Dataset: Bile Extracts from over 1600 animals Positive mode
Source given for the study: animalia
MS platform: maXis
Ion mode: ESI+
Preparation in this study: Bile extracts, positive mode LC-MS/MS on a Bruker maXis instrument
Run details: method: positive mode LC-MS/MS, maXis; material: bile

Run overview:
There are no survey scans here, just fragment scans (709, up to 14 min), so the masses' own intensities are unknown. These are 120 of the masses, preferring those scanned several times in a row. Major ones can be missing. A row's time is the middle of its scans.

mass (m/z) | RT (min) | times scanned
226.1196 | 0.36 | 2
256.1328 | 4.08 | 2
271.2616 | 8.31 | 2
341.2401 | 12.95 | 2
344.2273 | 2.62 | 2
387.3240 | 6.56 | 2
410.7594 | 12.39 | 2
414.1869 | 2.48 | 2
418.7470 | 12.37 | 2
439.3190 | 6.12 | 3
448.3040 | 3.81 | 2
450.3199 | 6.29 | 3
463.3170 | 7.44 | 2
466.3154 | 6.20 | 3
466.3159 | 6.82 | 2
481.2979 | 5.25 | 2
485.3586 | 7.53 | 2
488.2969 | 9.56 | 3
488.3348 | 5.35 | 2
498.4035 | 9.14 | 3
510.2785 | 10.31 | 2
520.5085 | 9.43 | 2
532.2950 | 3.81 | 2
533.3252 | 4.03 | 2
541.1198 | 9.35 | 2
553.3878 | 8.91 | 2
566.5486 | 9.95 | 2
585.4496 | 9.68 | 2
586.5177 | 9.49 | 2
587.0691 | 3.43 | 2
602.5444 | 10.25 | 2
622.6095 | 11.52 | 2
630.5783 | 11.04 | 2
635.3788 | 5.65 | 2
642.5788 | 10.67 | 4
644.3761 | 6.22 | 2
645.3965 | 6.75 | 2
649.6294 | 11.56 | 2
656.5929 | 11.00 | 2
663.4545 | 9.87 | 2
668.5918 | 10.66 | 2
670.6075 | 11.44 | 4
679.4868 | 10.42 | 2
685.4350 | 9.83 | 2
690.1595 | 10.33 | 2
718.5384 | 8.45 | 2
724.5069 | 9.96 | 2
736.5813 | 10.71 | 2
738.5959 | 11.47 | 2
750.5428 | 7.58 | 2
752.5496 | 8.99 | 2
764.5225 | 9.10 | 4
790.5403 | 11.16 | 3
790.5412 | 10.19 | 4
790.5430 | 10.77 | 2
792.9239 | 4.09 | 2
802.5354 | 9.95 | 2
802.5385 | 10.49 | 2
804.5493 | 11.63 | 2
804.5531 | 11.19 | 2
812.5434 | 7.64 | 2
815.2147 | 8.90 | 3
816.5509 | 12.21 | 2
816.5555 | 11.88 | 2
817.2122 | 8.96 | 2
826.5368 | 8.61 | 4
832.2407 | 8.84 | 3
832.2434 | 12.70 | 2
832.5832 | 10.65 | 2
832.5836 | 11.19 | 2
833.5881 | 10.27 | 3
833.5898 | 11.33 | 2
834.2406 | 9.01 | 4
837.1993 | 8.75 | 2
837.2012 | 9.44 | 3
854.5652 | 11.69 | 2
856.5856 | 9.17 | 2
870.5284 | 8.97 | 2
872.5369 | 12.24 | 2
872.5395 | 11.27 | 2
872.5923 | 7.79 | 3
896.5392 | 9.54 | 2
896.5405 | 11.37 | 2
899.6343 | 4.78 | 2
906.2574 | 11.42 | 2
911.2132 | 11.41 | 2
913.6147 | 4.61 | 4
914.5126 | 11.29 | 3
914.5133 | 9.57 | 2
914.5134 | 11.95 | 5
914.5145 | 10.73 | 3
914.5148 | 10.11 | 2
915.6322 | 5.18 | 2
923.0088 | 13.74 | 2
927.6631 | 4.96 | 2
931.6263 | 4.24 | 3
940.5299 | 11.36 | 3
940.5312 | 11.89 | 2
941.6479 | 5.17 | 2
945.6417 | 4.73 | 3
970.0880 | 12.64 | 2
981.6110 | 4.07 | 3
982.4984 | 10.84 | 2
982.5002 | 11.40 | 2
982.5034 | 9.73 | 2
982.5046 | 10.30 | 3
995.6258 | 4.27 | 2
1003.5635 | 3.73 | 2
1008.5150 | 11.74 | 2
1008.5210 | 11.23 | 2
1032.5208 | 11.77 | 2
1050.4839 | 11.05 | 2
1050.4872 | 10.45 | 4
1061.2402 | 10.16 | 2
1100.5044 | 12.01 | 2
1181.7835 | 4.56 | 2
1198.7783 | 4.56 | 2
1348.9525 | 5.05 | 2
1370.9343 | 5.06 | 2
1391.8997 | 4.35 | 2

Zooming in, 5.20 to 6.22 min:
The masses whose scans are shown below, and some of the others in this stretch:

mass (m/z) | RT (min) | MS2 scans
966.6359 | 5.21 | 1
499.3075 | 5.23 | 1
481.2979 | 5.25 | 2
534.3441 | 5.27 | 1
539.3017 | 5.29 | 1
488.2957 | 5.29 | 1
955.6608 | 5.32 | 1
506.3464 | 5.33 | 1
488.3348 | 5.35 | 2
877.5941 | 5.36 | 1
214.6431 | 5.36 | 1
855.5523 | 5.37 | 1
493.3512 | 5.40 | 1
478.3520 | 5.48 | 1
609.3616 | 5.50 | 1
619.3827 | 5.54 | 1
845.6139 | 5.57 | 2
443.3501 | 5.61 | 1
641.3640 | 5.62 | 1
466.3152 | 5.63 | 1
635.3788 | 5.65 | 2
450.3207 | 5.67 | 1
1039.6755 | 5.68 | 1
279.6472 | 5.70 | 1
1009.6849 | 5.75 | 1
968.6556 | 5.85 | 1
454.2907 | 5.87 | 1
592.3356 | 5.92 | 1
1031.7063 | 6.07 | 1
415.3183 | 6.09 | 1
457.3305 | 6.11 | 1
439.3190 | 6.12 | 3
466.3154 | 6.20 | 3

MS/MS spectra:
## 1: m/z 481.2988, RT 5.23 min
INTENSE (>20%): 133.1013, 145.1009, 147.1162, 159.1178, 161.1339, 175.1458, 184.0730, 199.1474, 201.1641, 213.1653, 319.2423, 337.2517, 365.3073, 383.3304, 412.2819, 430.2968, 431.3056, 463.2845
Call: Small ions: 159.1178 C12H15+, 145.1009 C11H13+, 133.1013 C10H13+.

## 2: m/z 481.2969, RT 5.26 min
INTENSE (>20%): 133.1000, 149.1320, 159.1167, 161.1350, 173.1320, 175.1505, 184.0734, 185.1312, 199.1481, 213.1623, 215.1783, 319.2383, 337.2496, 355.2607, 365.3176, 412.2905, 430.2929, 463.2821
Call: Small ions: 159.1167 C12H15+, 149.1320 C11H17+.

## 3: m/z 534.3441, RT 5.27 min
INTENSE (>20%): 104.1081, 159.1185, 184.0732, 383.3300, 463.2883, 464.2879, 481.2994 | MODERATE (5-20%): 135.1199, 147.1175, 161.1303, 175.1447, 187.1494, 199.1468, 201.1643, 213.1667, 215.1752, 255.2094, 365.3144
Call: Small ions: 147.1175 C11H15+, 104.1081 C5H14NO+. Often a marker: 104.1081 (choline); isomers are possible.

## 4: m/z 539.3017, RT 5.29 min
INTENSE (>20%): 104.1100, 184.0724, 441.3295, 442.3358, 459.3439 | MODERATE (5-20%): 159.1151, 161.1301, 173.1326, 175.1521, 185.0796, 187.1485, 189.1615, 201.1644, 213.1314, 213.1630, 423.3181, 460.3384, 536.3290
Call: Losses from the precursor: SO3 to 459.3439. Small ions: 173.1326 C13H17+.

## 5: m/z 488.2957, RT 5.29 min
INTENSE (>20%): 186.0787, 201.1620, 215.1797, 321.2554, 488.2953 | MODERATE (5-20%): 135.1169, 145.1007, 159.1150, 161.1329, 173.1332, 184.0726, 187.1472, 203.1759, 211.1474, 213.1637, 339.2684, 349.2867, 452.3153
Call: Small ions: 173.1332 C13H17+, 161.1329 C12H17+, 135.1169 C10H15+.

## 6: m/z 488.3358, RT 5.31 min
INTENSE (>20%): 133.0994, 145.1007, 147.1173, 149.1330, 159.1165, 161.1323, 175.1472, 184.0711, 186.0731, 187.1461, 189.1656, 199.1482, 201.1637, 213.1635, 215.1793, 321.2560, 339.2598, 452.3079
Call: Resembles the [M+H-H2O]+ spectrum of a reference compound (CC(CCC(=O)N(C)CC(=O)O)C1CCC2C3C(O)CC4CC(O)CCC4(C)C3CCC12C, m/z 446.3265); the precursor differs by +C2H2O. Ion formula C29H46NO5+. The scaffold is a hypothesis.
Peak assignments: m/z 145.1007 C11H13+; m/z 147.1173 C11H15+; m/z 149.1330 C11H17+; m/z 159.1165 C12H15+; m/z 161.1323 C12H17+; m/z 175.1472 C13H19+; m/z 199.1482 C15H19+; m/z 201.1637 C15H21+; m/z 213.1635 C16H21+; m/z 215.1793 C16H23+; m/z 321.2560 C24H33+

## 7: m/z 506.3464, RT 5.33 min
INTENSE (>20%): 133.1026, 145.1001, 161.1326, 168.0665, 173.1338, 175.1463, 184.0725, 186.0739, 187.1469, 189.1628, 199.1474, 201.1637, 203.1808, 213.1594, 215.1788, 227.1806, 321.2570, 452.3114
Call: Small ions: 173.1338 C13H17+, 161.1326 C12H17+. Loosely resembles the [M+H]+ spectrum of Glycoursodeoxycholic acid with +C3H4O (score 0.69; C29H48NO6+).

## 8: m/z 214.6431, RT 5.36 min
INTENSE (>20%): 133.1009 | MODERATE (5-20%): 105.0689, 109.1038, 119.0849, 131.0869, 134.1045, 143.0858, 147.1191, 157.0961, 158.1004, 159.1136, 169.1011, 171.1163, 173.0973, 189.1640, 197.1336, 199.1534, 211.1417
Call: Unassigned.

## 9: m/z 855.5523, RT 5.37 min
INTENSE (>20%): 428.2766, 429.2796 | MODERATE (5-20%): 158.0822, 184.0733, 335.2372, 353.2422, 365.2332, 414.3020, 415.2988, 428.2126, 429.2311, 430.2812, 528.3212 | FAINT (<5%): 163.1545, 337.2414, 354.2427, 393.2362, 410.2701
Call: Tentative composition C52H75N2O8+. Another ion of the same compound would help confirm this.
Peak assignments: m/z 158.0822 C7H12NO3+; m/z 335.2372 C24H31O+; m/z 353.2422 C19H33N2O4+; m/z 365.2332 C21H33O5+; m/z 414.3020 C26H40NO3+; m/z 429.2311 C31H29N2+

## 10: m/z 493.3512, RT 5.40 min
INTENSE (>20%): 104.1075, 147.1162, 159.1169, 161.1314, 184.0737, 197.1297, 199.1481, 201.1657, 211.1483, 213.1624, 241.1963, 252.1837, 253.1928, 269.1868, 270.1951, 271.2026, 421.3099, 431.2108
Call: Small ions: 159.1169 C12H15+, 104.1075 C5H14NO+. Often a marker: 104.1075 (choline); isomers are possible.

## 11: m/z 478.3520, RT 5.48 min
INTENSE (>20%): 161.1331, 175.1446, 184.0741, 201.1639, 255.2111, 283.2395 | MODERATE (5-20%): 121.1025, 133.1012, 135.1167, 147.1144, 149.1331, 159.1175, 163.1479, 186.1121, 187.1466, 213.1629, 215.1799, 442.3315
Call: Losses from the precursor: 2 H2O to 442.3315. Small ions: 163.1479 C12H19+, 161.1331 C12H17+, 159.1175 C12H15+, 149.1331 C11H17+, 135.1167 C10H15+, 133.1012 C10H13+.

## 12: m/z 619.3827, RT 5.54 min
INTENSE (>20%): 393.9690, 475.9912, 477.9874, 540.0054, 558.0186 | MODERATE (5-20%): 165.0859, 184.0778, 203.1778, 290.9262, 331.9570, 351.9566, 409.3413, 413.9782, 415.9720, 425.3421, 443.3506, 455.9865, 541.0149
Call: Composition C35H55O9+; not identified further. This scan alone may not settle the call. Some main peaks are unassigned, so the spectrum may be mixed.

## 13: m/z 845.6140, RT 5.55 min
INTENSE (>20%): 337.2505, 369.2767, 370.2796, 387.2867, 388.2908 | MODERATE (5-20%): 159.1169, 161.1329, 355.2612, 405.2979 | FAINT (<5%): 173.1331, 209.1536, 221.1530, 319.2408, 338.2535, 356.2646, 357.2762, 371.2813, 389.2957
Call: Composition C50H85O10+; not identified further. Likely class: Steroids and steroid derivatives.
Peak assignments: m/z 159.1169 C12H15+; m/z 161.1329 C12H17+; m/z 319.2408 C24H31+; m/z 337.2505 C24H33O+; m/z 355.2612 C24H35O2+; m/z 357.2762 C24H37O2+; m/z 369.2767 C25H37O2+; m/z 387.2867 C25H39O3+; m/z 405.2979 C25H41O4+

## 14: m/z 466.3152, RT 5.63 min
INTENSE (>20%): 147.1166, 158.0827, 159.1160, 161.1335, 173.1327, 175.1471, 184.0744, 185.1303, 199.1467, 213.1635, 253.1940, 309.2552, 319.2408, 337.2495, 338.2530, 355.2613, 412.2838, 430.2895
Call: glycohyocholic acid, C26H43NO6, [M+H]+, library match (level 2). SMILES C(CC(=O)NCC(=O)O)C(C)C1CCC2C3C(O)C(O)C4CC(O)CCC4(C)C3CCC12C. Class: Steroids and steroid derivatives.
Peak assignments: m/z 147.1166 C11H15+; m/z 159.1160 C12H15+; m/z 161.1335 C12H17+; m/z 173.1327 C13H17+; m/z 175.1471 C13H19+; m/z 199.1467 C15H19+; m/z 213.1635 C16H21+; m/z 319.2408 C24H31+; m/z 355.2613 C24H35O2+; m/z 412.2838 C26H38NO3+ (loss of 3 H2O)

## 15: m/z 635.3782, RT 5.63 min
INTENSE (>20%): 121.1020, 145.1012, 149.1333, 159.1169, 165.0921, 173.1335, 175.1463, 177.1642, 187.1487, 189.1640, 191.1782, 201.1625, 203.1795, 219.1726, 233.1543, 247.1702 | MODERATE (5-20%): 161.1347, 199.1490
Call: Tentative composition C35H55O10+.
Peak assignments: m/z 121.1020 C9H13+; m/z 145.1012 C11H13+; m/z 149.1333 C11H17+; m/z 159.1169 C12H15+; m/z 165.0921 C10H13O2+; m/z 173.1335 C13H17+; m/z 177.1642 C13H21+; m/z 187.1487 C14H19+; m/z 189.1640 C14H21+; m/z 191.1782 C14H23+; m/z 199.1490 C15H19+; m/z 201.1625 C15H21+; m/z 203.1795 C15H23+; m/z 233.1543 C15H21O2+; m/z 247.1702 C16H23O2+

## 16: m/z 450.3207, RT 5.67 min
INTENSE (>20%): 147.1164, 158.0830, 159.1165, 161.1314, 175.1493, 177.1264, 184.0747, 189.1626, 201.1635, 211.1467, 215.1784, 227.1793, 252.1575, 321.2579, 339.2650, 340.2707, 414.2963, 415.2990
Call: Composition C26H44NO5+; not identified further. Likely class: Steroids and steroid derivatives.
Peak assignments: m/z 147.1164 C11H15+; m/z 159.1165 C12H15+; m/z 161.1314 C12H17+; m/z 175.1493 C13H19+; m/z 177.1264 C12H17O+; m/z 184.0747 C12H10NO+; m/z 189.1626 C14H21+; m/z 201.1635 C15H21+; m/z 211.1467 C16H19+; m/z 215.1784 C16H23+; m/z 227.1793 C17H23+; m/z 252.1575 C14H22NO3+; m/z 321.2579 C24H33+

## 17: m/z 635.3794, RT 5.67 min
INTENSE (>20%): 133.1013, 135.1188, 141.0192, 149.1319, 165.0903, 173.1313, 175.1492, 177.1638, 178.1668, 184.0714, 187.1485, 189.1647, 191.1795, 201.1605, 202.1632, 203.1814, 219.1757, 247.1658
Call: Small ions: 141.0192 C6H5O4+, 133.1013 C10H13+.

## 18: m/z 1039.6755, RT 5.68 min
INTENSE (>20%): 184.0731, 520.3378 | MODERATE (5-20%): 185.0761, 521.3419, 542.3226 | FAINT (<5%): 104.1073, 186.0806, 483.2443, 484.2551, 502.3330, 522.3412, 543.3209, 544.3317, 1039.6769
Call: Tentative composition C52H101N2O14P2+. Likely class: Glycerophospholipids.
Peak assignments: m/z 184.0731 C5H15NO4P+; m/z 1039.6769 C52H101N2O14P2+ (precursor)

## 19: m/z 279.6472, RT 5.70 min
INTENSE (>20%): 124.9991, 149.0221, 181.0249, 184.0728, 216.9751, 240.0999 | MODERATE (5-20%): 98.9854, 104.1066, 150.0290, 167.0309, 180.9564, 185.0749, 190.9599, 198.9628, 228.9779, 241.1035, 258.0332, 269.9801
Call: Not annotated.

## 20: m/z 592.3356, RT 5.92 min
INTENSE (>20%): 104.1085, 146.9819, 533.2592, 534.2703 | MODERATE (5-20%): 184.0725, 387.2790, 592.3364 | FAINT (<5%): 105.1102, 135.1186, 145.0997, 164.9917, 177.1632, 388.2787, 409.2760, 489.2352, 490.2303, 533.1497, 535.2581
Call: Composition C30H52NNaO7P+; not identified further.

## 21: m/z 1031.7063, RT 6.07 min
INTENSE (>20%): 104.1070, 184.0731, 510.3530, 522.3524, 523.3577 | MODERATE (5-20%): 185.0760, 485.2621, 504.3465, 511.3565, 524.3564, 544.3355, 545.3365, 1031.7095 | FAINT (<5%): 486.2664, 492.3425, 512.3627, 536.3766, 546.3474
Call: Tentative composition C49H106N2NaO14P2+. Another ion of the same compound would help confirm this.
Peak assignments: m/z 104.1070 C5H14NO+; m/z 1031.7095 C49H106N2NaO14P2+ (precursor)

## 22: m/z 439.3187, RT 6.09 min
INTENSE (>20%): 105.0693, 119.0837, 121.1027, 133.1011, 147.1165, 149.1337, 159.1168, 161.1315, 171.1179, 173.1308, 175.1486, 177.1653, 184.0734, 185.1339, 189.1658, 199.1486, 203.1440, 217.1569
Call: Small ions: 171.1179 C13H15+, 159.1168 C12H15+, 149.1337 C11H17+, 147.1165 C11H15+, 133.1011 C10H13+.

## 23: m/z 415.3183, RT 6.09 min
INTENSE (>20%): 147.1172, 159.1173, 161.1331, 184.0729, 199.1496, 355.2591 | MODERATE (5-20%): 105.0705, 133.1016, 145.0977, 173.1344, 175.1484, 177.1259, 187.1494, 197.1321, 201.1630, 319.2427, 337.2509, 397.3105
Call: Losses from the precursor: H2O to 397.3105. Small ions: 161.1331 C12H17+, 159.1173 C12H15+, 147.1172 C11H15+, 133.1016 C10H13+, 105.0705 C8H9+.

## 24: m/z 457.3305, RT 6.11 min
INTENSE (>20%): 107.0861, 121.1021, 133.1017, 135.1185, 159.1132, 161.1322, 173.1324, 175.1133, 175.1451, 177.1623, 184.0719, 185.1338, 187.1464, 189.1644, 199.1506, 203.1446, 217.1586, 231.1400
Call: Small ions: 173.1324 C13H17+, 161.1322 C12H17+, 133.1017 C10H13+, 121.1021 C9H13+, 107.0861 C8H11+.

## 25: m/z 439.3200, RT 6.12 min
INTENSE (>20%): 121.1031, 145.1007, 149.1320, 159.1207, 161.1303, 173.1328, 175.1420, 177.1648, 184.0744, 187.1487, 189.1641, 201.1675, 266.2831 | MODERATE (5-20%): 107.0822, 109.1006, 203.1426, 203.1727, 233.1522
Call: Small ions: 173.1328 C13H17+, 149.1320 C11H17+, 145.1007 C11H13+.

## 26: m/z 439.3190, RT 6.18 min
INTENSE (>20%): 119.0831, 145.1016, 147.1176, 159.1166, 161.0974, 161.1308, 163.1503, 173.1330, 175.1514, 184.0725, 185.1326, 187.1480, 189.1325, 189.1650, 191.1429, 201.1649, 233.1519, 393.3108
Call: Small ions: 173.1330 C13H17+, 159.1166 C12H15+, 147.1176 C11H15+, 145.1016 C11H13+.

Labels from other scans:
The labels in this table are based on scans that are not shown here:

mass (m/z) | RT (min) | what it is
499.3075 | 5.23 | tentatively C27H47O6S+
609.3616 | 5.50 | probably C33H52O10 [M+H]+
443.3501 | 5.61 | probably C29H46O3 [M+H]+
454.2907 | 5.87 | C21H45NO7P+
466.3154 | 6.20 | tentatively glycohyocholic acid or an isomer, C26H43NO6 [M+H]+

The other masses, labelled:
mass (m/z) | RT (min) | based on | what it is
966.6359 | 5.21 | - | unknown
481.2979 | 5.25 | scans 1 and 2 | unknown
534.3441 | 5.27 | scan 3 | unknown
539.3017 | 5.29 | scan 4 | unknown
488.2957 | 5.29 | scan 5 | unknown
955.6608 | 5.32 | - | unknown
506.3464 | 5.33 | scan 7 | unknown
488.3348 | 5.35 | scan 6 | C29H46NO5+
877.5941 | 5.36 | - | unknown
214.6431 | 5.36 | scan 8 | unknown
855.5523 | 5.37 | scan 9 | tentatively C52H75N2O8+
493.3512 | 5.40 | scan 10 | unknown
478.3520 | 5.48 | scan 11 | unknown
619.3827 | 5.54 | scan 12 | probably C35H55O9+ (the spectrum may be mixed)
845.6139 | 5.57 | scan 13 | C50H85O10+
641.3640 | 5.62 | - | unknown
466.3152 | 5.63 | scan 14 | putatively glycohyocholic acid, C26H43NO6 [M+H]+
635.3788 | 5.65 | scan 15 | tentatively C35H55O10+
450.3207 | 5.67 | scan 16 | C26H44NO5+
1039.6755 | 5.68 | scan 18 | tentatively C52H101N2O14P2+
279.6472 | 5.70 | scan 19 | unknown
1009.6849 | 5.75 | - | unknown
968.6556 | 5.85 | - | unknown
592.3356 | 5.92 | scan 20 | probably C30H52NNaO7P+
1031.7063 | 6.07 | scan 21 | tentatively C49H106N2NaO14P2+
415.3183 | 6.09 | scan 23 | unknown
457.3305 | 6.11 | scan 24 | unknown
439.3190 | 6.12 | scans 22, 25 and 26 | unknown